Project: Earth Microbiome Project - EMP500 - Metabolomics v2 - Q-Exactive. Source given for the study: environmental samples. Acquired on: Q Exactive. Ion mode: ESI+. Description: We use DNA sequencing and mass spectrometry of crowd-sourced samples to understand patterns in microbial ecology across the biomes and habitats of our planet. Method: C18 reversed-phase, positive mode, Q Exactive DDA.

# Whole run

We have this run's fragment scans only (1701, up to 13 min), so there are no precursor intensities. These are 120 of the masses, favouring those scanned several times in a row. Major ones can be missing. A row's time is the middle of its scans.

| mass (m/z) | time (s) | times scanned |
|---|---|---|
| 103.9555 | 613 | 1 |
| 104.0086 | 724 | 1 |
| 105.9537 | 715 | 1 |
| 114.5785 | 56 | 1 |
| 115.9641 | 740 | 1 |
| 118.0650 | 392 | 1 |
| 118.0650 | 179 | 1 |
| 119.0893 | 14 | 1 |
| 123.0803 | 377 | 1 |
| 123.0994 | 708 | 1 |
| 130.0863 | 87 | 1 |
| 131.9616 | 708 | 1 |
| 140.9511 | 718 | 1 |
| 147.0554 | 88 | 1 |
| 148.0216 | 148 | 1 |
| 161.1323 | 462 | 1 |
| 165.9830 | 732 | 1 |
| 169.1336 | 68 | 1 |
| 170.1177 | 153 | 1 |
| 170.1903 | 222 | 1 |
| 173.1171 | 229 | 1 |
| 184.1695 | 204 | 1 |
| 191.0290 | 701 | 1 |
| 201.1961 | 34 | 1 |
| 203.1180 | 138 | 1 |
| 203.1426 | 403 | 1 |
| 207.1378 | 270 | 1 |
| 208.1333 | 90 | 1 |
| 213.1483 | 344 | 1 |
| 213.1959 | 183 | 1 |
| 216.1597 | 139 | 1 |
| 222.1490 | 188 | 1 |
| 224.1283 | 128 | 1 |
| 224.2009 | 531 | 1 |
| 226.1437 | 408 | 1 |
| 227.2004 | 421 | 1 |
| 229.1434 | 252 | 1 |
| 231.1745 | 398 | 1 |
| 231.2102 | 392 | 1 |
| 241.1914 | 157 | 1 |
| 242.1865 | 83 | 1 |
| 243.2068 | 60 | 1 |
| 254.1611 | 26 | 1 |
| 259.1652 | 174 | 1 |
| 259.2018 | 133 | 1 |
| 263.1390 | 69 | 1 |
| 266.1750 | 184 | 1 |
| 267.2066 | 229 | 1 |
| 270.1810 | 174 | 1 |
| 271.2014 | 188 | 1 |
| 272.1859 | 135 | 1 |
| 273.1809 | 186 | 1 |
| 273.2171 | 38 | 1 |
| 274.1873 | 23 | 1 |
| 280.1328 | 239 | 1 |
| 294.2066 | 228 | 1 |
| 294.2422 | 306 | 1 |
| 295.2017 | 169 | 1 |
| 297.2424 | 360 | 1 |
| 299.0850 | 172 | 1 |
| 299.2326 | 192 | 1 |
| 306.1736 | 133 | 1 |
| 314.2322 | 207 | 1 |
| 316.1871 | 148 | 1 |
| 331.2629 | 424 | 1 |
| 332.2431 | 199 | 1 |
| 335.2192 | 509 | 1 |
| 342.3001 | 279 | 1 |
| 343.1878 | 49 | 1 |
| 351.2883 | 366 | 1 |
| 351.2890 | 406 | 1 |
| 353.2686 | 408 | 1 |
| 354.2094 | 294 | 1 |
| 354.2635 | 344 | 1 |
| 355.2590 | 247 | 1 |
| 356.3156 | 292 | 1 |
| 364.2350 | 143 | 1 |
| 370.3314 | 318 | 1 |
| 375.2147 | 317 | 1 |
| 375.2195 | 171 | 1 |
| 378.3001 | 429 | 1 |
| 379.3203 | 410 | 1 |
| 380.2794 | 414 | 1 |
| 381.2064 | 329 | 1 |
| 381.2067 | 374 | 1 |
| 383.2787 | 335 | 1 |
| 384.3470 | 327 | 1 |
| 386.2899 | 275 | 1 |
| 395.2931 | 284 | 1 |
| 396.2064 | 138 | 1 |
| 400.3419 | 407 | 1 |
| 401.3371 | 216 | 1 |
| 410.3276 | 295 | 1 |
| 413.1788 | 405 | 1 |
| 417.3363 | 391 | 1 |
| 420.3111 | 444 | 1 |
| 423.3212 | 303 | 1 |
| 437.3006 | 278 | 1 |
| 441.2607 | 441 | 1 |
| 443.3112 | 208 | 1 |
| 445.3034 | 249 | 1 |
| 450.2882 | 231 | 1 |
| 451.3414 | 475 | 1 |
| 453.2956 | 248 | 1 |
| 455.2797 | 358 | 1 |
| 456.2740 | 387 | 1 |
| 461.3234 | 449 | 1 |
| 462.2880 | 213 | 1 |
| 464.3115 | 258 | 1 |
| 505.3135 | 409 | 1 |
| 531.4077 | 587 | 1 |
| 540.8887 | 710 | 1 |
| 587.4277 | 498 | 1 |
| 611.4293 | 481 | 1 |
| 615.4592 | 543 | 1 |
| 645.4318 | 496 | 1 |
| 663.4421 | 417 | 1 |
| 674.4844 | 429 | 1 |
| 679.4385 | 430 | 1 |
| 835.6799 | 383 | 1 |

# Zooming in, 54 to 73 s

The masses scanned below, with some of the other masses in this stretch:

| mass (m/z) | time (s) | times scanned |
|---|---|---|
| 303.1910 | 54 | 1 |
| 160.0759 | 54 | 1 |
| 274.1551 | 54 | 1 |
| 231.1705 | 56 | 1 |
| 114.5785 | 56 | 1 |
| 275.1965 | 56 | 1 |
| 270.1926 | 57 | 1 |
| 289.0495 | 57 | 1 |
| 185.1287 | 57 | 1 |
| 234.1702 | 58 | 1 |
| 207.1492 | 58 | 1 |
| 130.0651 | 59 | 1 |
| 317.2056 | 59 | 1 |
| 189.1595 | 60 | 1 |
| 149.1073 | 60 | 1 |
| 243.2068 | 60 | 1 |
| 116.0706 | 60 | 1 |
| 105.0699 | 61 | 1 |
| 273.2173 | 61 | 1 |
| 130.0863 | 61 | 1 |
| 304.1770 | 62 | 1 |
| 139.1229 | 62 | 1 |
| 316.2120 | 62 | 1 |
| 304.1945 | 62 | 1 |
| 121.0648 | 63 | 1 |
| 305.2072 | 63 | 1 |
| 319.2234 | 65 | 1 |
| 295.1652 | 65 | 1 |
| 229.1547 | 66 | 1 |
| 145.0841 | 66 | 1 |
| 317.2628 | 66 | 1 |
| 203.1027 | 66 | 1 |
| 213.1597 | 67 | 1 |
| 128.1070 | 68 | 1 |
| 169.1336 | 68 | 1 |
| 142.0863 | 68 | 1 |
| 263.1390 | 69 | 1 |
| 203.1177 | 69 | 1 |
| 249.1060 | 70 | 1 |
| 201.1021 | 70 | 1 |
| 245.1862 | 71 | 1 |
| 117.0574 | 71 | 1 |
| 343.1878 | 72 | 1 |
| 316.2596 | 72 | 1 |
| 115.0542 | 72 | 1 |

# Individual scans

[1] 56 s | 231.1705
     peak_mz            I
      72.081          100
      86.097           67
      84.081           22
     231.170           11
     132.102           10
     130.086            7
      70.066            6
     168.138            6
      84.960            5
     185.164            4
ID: Level 3: C11H22N2O3 | [M+H]+ | ValylIsoleucine or isomer | CCC(C)C(NC(=O)C(N)C(C)C)C(=O)O.
Assigned peaks: 231.170 = precursor; 132.102 = C6H14NO2+ loss of C5H9NO; 86.097 = C5H12N+ loss of C6H11NO3; 84.081 = C5H10N+ loss of C6H13NO3; 72.081 = C4H10N+ loss of C7H13NO3; 70.066 = C4H8N+ loss of C7H15NO3

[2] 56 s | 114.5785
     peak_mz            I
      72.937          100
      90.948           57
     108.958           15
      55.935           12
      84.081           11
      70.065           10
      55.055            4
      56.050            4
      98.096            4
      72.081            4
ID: No confident formula. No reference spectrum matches.

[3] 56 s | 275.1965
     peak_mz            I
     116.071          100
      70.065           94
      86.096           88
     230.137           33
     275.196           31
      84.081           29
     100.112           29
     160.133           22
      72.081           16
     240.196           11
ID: C13H27N2O4+; most likely C13H26N2O4 as [M+H]+. No structure assigned. Confidence 0.71.
Candidates for C13H26N2O4 [M+H]+, with the chance of each: CCCCCC(O)CC(=O)NC(CCCN)C(=O)O (in silico) (11%); NCCCC(NC(=O)CCCCCCCO)C(=O)O (in silico) (3%); not listed (86%)
Assigned peaks: 275.196 = precursor; 160.133 = C8H18NO2+ loss of C5H9NO2; 116.071 = C5H10NO2+ loss of C8H17NO2; 100.112 = C6H14N+ loss of C7H13NO4; 86.096 = C5H12N+ loss of C8H15NO4; 84.081 = C5H10N+ loss of C8H17NO4; 72.081 = C4H10N+; 70.065 = C4H8N+

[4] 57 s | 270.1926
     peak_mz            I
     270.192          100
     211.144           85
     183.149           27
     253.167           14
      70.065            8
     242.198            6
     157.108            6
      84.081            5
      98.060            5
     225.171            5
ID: C12H24N5O2+; most likely C12H23N5O2 as [M+H]+. No structure assigned. Confidence 0.95.
Candidates for C12H23N5O2 [M+H]+, with the chance of each: cyclo(L-Leu-Arg), CC(C)CC1NC(=O)C(CCCNC(=N)N)NC1=O (44%); CCC(C)C1NC(=O)C(CCCNC(=N)N)NC1=O (in silico) (7%); not listed (49%)
Assigned peaks: 270.192 = precursor; 253.167 = C12H21N4O2+ loss of NH3; 242.198 = C11H24N5O+ loss of CO; 225.171 = C11H21N4O+ loss of CH3NO; 211.144 = C11H19N2O2+ loss of CH5N3; 183.149 = C10H19N2O+ loss of C2H5N3O; 157.108 = C6H13N4O+ loss of C6H11NO; 98.060 = C5H8NO+ loss of C7H16N4O; 84.081 = C5H10N+ loss of C7H14N4O2; 70.065 = C4H8N+

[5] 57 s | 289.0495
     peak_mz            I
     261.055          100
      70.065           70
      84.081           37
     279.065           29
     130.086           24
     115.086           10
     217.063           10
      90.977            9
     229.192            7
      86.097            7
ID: Precursor loses CO to 261.055. Fragments with one fitting formula: 130.086 C6H12NO2+, 115.086 C5H11N2O+, 86.097 C5H12N+, 84.081 C5H10N+, 70.065 C4H8N+. Candidate ion formulas, none certain: C12H15Cl2N2O2+ 0.26. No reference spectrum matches.

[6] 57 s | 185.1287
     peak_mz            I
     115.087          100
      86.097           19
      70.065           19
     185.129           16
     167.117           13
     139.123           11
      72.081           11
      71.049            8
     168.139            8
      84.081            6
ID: The ion is C9H17N2O2+. Confidence 1.00. Likely class: Carboxylic acids and derivatives.
Assigned peaks: 185.129 = precursor; 167.117 = C9H15N2O+ loss of H2O; 139.123 = C8H15N2+ loss of CH2O2; 115.087 = C5H11N2O+ loss of C4H6O; 86.097 = C5H12N+ loss of C4H5NO2; 84.081 = C5H10N+ loss of C4H7NO2; 72.081 = C4H10N+ loss of C5H7NO2; 71.049 = C4H7O+ loss of C5H10N2O; 70.065 = C4H8N+ loss of C5H9NO2

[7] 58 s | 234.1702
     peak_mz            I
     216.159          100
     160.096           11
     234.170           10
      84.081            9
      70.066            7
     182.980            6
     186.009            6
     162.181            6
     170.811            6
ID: C11H24NO4+; most likely C11H23NO4 as [M+H]+. No structure assigned. Confidence 0.92.
Candidates for C11H23NO4 [M+H]+, with the chance of each: 3,4,5-trihydroxy-2-(pentylamino)hexanal, CCCCCNC(C=O)C(O)C(O)C(C)O (16%); Sinbaglustat, CCCCCN1CC(O)C(O)C(O)C1CO (10%); not listed (74%)
Assigned peaks: 234.170 = precursor; 216.159 = C11H22NO3+ loss of H2O; 160.096 = C7H14NO3+ loss of C4H10O; 84.081 = C5H10N+ loss of C6H14O4; 70.066 = C4H8N+ loss of C7H16O4

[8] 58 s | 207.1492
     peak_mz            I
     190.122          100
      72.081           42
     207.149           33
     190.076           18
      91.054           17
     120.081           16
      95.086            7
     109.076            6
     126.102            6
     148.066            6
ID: C12H19N2O+; most likely C12H18N2O as [M+H]+. No structure assigned. Confidence 0.96. Likely class: Benzene and substituted derivatives.
Candidates for C12H18N2O [M+H]+, with the chance of each: N-(4-aminobutyl)-2-phenylacetamide, NCCCCNC(=O)Cc1ccccc1 (in silico) (22%); not listed (78%)
Assigned peaks: 207.149 = precursor; 190.122 = C12H16NO+ loss of NH3; 120.081 = C8H10N+ loss of C4H9NO; 109.076 = C6H9N2+ loss of C6H10O; 95.086 = C7H11+ loss of C5H8N2O; 91.054 = C7H7+ loss of C5H12N2O; 72.081 = C4H10N+ loss of C8H9NO

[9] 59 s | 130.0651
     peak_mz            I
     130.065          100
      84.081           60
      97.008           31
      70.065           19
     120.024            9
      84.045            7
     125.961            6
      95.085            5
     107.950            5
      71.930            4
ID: Best ion formula, uncertain: C9H8N+.

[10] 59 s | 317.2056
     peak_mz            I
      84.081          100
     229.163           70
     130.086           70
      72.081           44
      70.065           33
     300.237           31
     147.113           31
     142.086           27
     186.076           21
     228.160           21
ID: Fragments with one fitting formula: 147.113 C6H15N2O2+, 142.086 C7H12NO2+, 130.086 C6H12NO2+, 84.081 C5H10N+, 72.081 C4H10N+, 70.065 C4H8N+. No confident formula. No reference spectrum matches.

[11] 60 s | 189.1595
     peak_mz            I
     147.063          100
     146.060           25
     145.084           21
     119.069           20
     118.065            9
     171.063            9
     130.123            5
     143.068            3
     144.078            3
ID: Best ion formula, uncertain: C9H21N2O2+. This ion alone may not settle the call. Some main peaks are unassigned, so the spectrum may be mixed.

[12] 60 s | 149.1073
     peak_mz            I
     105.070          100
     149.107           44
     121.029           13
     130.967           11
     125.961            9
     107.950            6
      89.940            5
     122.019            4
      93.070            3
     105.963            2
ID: Best ion formula, uncertain: C9H13N2+. Confidence 0.69.
Assigned peaks: 149.107 = precursor; 105.070 = C8H9+ loss of CH4N2

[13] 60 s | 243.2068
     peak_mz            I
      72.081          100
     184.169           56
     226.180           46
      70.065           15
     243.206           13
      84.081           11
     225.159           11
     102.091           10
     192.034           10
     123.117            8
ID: The ion is C13H27N2O2+. Confidence 0.93.
Assigned peaks: 243.206 = precursor; 226.180 = C13H24NO2+ loss of NH3; 184.169 = C11H22NO+ loss of C2H5NO; 123.117 = C9H15+ loss of C4H12N2O2; 102.091 = C5H12NO+ loss of C8H15NO; 84.081 = C5H10N+ loss of C8H17NO2; 72.081 = C4H10N+ loss of C9H17NO2; 70.065 = C4H8N+ loss of C9H19NO2

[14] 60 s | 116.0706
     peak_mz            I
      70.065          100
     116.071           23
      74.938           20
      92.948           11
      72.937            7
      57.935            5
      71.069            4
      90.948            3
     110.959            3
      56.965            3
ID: [M+H]+ of C5H9NO2, probably Proline, O=C(O)C1CCCN1. Confidence 0.80. Likely class: Carboxylic acids and derivatives.
Candidates for C5H9NO2 [M+H]+, with the chance of each: Proline, O=C(O)C1CCCN1 (80%); not listed (20%)
Assigned peaks: 116.071 = precursor; 70.065 = C4H8N+ pyrrolinium (proline/pyrrolidine immonium)

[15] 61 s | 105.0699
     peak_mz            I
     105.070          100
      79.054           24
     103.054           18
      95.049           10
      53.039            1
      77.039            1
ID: The ion is C8H9+.

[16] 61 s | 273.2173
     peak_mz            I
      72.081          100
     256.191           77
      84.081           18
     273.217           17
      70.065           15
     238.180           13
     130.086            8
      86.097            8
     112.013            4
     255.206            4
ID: C14H29N2O3+; most likely C14H28N2O3 as [M+H]+. No structure assigned. Confidence 0.88.
Candidates for C14H28N2O3 [M+H]+, with the chance of each: NCCCCNC(=O)CCCCCCCCC(=O)O (in silico) (18%); not listed (82%)
Assigned peaks: 273.217 = precursor; 256.191 = C14H26NO3+ loss of NH3; 238.180 = C14H24NO2+ loss of H2O + NH3; 130.086 = C6H12NO2+ loss of C8H17NO; 86.097 = C5H12N+ loss of C9H17NO3; 84.081 = C5H10N+ loss of C9H19NO3; 72.081 = C4H10N+; 70.065 = C4H8N+

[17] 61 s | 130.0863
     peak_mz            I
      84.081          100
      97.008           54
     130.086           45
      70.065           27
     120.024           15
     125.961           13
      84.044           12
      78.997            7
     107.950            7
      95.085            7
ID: The ion is C6H12NO2+. Confidence 1.00.
Candidates for C6H11NO2 [M+H]+, with the chance of each: Pipecolic acid, O=C(O)C1CCCCN1 (24%); 2-iminohexanoic acid, CCCCC(=N)C(=O)O (4%); 2-imino-3-methylpentanoic acid, CCC(C)C(=N)C(=O)O (3%); not listed (69%)
Assigned peaks: 130.086 = precursor; 84.081 = C5H10N+ loss of CH2O2; 84.044 = C4H6NO+ loss of C2H6O; 70.065 = C4H8N+ loss of C2H4O2

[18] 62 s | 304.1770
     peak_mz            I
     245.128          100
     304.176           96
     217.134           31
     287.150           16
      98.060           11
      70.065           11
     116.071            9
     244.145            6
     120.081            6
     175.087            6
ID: [M+H]+ of C15H21N5O2; probably N=C(N)NCCCC1NC(=O)C(Cc2ccccc2)NC1=O or a near isomer. Confidence 0.74.
Assigned peaks: 304.176 = precursor; 287.150 = C15H19N4O2+ loss of NH3; 245.128 = C14H17N2O2+ loss of CH5N3; 244.145 = C14H18N3O+ loss of CH4N2O; 217.134 = C13H17N2O+ loss of C2H5N3O; 175.087 = C10H11N2O+ loss of C5H11N3O; 120.081 = C8H10N+ loss of C7H12N4O2; 116.071 = C5H10NO2+ loss of C10H12N4; 98.060 = C5H8NO+; 70.065 = C4H8N+

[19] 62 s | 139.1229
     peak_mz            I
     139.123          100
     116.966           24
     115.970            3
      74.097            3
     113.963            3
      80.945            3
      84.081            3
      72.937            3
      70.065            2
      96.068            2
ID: Best ion formula, uncertain: C8H15N2+. This spectrum alone may not be enough to confirm it.

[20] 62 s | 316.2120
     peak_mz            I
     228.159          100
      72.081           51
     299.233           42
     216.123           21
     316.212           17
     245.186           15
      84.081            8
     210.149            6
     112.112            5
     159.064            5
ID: Best ion formula, uncertain: C16H30NO5+. Confidence 0.53.
Candidates for C16H29NO5 [M+H]+, with the chance of each: COC(=O)CCC(=O)OCCN1C(C)(C)CC(O)CC1(C)C (6%); CC1(C)CC(O)CC(C)(C)N1CCOC(=O)CCCC(=O)O (in silico) (5%); not listed (89%)
Assigned peaks: 316.212 = precursor; 228.159 = C12H22NO3+ loss of C4H8O2; 216.123 = C10H18NO4+ loss of C6H12O; 210.149 = C12H20NO2+ loss of C4H10O3; 159.064 = C7H11O4+ loss of C9H19NO; 112.112 = C7H14N+; 84.081 = C5H10N+; 72.081 = C4H10N+

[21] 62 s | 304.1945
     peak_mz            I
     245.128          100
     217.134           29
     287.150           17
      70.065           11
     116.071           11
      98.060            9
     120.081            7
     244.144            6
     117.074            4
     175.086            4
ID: Fragments with one fitting formula: 116.071 C5H10NO2+, 98.060 C5H8NO+, 70.065 C4H8N+. No confident formula. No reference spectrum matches.

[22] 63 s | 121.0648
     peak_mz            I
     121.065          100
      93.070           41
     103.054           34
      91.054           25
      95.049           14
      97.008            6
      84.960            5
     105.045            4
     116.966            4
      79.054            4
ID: The ion is C8H9O+. Confidence 1.00.
Assigned peaks: 121.065 = precursor; 103.054 = C8H7+ loss of H2O; 95.049 = C6H7O+ loss of C2H2; 93.070 = C7H9+ loss of CO; 91.054 = C7H7+ loss of CH2O; 79.054 = C6H7+ loss of C2H2O

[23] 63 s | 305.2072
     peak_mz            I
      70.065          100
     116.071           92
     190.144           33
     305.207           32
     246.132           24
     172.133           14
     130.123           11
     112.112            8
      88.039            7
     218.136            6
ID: Best ion formula, uncertain: C14H29N2O5+. This ion alone may not settle the call. Confidence 0.58.
Assigned peaks: 305.207 = precursor; 190.144 = C9H20NO3+ loss of C5H9NO2; 172.133 = C9H18NO2+ loss of C5H11NO3; 130.123 = C7H16NO+ loss of C7H13NO4; 116.071 = C5H10NO2+ loss of C9H19NO3; 112.112 = C7H14N+ loss of C7H15NO5; 88.039 = C3H6NO2+; 70.065 = C4H8N+

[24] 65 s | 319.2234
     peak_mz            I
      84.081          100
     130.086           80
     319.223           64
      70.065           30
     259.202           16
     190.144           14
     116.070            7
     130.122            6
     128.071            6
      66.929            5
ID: C15H31N2O5+; most likely C15H30N2O5 as [M+H]+. No structure assigned. Confidence 0.96. Likely class: Carboxylic acids and derivatives.
Assigned peaks: 319.223 = precursor; 259.202 = C13H27N2O3+ loss of C2H4O2; 190.144 = C9H20NO3+ loss of C6H11NO2; 130.122 = C7H16NO+ loss of C8H15NO4; 130.086 = C6H12NO2+ loss of C9H19NO3; 128.071 = C6H10NO2+ loss of C9H21NO3; 116.070 = C5H10NO2+; 84.081 = C5H10N+; 70.065 = C4H8N+

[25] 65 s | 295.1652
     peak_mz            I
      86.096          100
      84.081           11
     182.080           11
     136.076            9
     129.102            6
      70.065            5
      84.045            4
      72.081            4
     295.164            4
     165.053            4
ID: [M+H]+ of C15H22N2O4; a weak lead is H-Leu-Tyr-OH, CC(C)CC(N)C(=O)NC(Cc1ccc(O)cc1)C(=O)O or something close to it. Confidence 0.63.
Assigned peaks: 295.164 = precursor; 182.080 = C9H12NO3+ loss of C6H11NO; 136.076 = C8H10NO+ loss of C7H13NO3; 129.102 = C6H13N2O+ loss of C9H10O3; 86.096 = C5H12N+; 84.081 = C5H10N+; 84.045 = C4H6NO+; 72.081 = C4H10N+; 70.065 = C4H8N+

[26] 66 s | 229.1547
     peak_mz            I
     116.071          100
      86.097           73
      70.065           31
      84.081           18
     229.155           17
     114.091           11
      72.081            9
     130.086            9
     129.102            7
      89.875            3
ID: C11H21N2O3+; most likely C11H20N2O3 as [M+H]+. No structure assigned. Confidence 0.96. Likely class: Carboxylic acids and derivatives.
Candidates for C11H20N2O3 [M+H]+, with the chance of each: H-Ile-Pro-OH, CCC(C)C(N)C(=O)N1CCCC1C(=O)O (18%); Leucylproline, CC(C)CC(N)C(=O)N1CCCC1C(=O)O (14%); not listed (68%)
Assigned peaks: 229.155 = precursor; 130.086 = C6H12NO2+ loss of C5H9NO; 129.102 = C6H13N2O+ loss of C5H8O2; 116.071 = C5H10NO2+ loss of C6H11NO; 114.091 = C6H12NO+ loss of C5H9NO2; 86.097 = C5H12N+ loss of C6H9NO3; 84.081 = C5H10N+ loss of C6H11NO3; 72.081 = C4H10N+ loss of C7H11NO3; 70.065 = C4H8N+ loss of C7H13NO3

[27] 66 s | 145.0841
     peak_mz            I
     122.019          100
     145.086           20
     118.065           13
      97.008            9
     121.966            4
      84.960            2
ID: Best ion formula, uncertain: C10H10N+. The selected precursor is its M+1 isotope peak.

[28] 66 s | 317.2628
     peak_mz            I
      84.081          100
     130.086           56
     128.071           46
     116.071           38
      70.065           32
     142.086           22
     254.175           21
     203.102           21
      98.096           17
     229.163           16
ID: Fragments with one fitting formula: 116.071 C5H10NO2+, 98.096 C6H12N+, 84.081 C5H10N+, 70.065 C4H8N+. No confident formula. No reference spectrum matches.

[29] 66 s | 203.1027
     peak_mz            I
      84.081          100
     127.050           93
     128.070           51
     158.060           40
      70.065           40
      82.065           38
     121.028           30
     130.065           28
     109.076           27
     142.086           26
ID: The ion is C8H15N2O4+. Confidence 1.00. Likely class: Carboxylic acids and derivatives.
Assigned peaks: 142.086 = C7H12NO2+ loss of CH3NO2; 128.070 = C6H10NO2+ loss of C2H5NO2; 127.050 = C5H7N2O2+ loss of C3H8O2; 121.028 = C7H5O2+; 109.076 = C6H9N2+ loss of C2H6O4; 84.081 = C5H10N+ loss of C3H5NO4; 82.065 = C5H8N+ loss of C3H7NO4; 70.065 = C4H8N+ loss of C4H7NO4

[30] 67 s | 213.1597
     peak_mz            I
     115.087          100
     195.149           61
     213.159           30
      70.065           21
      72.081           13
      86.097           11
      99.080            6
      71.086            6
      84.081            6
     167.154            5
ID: The ion is C11H21N2O2+. Confidence 1.00. Likely class: Carboxylic acids and derivatives.
Assigned peaks: 213.159 = precursor; 195.149 = C11H19N2O+ loss of H2O; 167.154 = C10H19N2+ loss of CH2O2; 115.087 = C5H11N2O+ loss of C6H10O; 99.080 = C6H11O+ loss of C5H10N2O; 86.097 = C5H12N+ loss of C6H9NO2; 84.081 = C5H10N+ loss of C6H11NO2; 72.081 = C4H10N+ loss of C7H11NO2; 71.086 = C5H11+ loss of C6H10N2O2; 70.065 = C4H8N+ loss of C7H13NO2

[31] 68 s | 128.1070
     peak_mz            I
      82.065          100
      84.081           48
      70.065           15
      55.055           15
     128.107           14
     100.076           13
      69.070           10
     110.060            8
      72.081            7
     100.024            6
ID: The ion is C7H14NO+. Confidence 1.00.
Assigned peaks: 128.107 = precursor; 100.076 = C5H10NO+ loss of C2H4; 84.081 = C5H10N+ loss of C2H4O; 82.065 = C5H8N+ loss of C2H6O; 72.081 = C4H10N+ loss of C3H4O; 70.065 = C4H8N+ loss of C3H6O; 69.070 = C5H9+ loss of C2H5NO; 55.055 = C4H7+ loss of C3H7NO

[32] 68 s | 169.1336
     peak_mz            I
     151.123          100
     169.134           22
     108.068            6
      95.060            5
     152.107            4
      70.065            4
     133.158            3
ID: C9H17N2O+; most likely C9H16N2O as [M+H]+. No structure assigned. Confidence 0.89. Likely class: Azoles.
Candidates for C9H16N2O [M+H]+, with the chance of each: (2-pentyl-1H-imidazol-5-yl)methanol, CCCCCc1ncc(CO)[nH]1 (36%); 2-(2-butyl-1H-imidazol-5-yl)ethanol, CCCCc1ncc(CCO)[nH]1 (6%); (2-butyl-5-methyl-1H-imidazol-4-yl)methanol, CCCCc1nc(CO)c(C)[nH]1 (4%); 1-(2-butyl-1H-imidazol-5-yl)ethanol, CCCCc1ncc(C(C)O)[nH]1 (3%); not listed (51%)
Assigned peaks: 169.134 = precursor; 152.107 = C9H14NO+ loss of NH3; 151.123 = C9H15N2+ loss of H2O; 95.060 = C5H7N2+ loss of C4H10O

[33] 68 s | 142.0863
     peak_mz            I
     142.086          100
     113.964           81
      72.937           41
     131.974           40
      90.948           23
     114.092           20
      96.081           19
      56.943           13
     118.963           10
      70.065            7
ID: Best ion formula, uncertain: C7H12NO2+. Some main peaks are unassigned, so the spectrum may be mixed.

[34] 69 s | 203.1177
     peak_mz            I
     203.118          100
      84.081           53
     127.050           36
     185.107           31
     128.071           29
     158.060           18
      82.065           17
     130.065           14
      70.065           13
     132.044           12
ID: The ion is C12H15N2O+. Confidence 0.95.
Assigned peaks: 203.118 = precursor; 185.107 = C12H13N2+ loss of H2O; 158.060 = C10H8NO+ loss of C2H7N; 132.044 = C8H6NO+ loss of C4H9N; 130.065 = C9H8N+ loss of C3H7NO; 84.081 = C5H10N+ loss of C7H5NO; 82.065 = C5H8N+ loss of C7H7NO; 70.065 = C4H8N+ loss of C8H7NO

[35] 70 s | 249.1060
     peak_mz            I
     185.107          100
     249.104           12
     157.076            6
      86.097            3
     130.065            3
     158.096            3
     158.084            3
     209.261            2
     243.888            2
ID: Candidate ion formulas, none certain: C13H17N2OS+ 0.71. If right, neutral C13H16N2OS, [M+H]+. Under C13H17N2OS+: fragments: 185.107 C12H13N2+, 157.076 C10H9N2+. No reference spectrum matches.

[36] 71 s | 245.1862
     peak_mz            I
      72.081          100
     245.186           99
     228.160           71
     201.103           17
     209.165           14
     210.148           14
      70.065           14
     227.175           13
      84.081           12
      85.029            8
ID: The ion is C12H25N2O3+. Confidence 0.99.
Assigned peaks: 245.186 = precursor; 228.160 = C12H22NO3+ loss of NH3; 227.175 = C12H23N2O2+ loss of H2O; 210.148 = C12H20NO2+ loss of H2O + NH3; 209.165 = C12H21N2O+ loss of 2 H2O; 85.029 = C4H5O2+ loss of C8H20N2O; 84.081 = C5H10N+ loss of C7H15NO3; 72.081 = C4H10N+ loss of C8H15NO3; 70.065 = C4H8N+ loss of C8H17NO3

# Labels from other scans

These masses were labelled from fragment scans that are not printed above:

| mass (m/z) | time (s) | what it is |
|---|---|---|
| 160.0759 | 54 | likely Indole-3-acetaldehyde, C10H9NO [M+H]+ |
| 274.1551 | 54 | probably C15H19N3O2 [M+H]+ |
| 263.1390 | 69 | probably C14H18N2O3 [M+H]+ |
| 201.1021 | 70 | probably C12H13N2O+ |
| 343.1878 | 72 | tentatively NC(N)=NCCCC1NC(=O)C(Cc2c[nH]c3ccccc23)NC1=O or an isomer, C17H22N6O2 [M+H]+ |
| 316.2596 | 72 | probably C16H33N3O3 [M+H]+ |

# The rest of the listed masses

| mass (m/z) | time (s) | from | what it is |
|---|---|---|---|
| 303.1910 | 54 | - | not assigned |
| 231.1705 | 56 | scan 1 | tentatively ValylIsoleucine or an isomer, C11H22N2O3 [M+H]+ |
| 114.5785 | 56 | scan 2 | not assigned |
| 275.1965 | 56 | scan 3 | probably C13H26N2O4 [M+H]+ |
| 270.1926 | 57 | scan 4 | probably C12H23N5O2 [M+H]+ |
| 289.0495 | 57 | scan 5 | not assigned |
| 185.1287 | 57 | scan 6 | C9H17N2O2+ |
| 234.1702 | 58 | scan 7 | probably C11H23NO4 [M+H]+ |
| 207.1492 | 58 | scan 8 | probably C12H18N2O [M+H]+ |
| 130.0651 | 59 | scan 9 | tentatively C9H8N+ |
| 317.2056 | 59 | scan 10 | not assigned |
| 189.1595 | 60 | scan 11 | tentatively C9H21N2O2+ (the spectrum may be mixed) |
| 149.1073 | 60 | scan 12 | tentatively C9H13N2+ |
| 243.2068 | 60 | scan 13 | C13H27N2O2+ |
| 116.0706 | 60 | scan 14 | likely Proline, C5H9NO2 [M+H]+ |
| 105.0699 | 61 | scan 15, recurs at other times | probably C8H9+ (perhaps background, or a peak's tail) |
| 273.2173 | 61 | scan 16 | probably C14H28N2O3 [M+H]+ |
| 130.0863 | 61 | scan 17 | C6H12NO2+ |
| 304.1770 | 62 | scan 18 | likely N=C(N)NCCCC1NC(=O)C(Cc2ccccc2)NC1=O or an isomer, C15H21N5O2 [M+H]+ |
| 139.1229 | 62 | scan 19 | tentatively C8H15N2+ |
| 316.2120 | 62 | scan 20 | tentatively C16H30NO5+ |
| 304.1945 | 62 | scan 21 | not assigned |
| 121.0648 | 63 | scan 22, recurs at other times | C8H9O+ (perhaps background, or a peak's tail) |
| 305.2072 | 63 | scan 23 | tentatively C14H29N2O5+ |
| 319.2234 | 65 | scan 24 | probably C15H30N2O5 [M+H]+ |
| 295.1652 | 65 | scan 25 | tentatively H-Leu-Tyr-OH or an isomer, C15H22N2O4 [M+H]+ |
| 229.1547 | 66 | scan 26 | probably C11H20N2O3 [M+H]+ |
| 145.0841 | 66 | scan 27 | perhaps an isotope peak of C10H10N+ |
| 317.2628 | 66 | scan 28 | not assigned |
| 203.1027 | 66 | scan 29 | C8H15N2O4+ |
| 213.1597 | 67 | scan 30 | C11H21N2O2+ |
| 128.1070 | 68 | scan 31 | C7H14NO+ |
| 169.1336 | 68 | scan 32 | probably C9H16N2O [M+H]+ |
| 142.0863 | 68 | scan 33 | tentatively C7H12NO2+ (the spectrum may be mixed) |
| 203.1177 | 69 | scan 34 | C12H15N2O+ |
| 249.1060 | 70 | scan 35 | not assigned |
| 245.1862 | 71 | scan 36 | C12H25N2O3+ |
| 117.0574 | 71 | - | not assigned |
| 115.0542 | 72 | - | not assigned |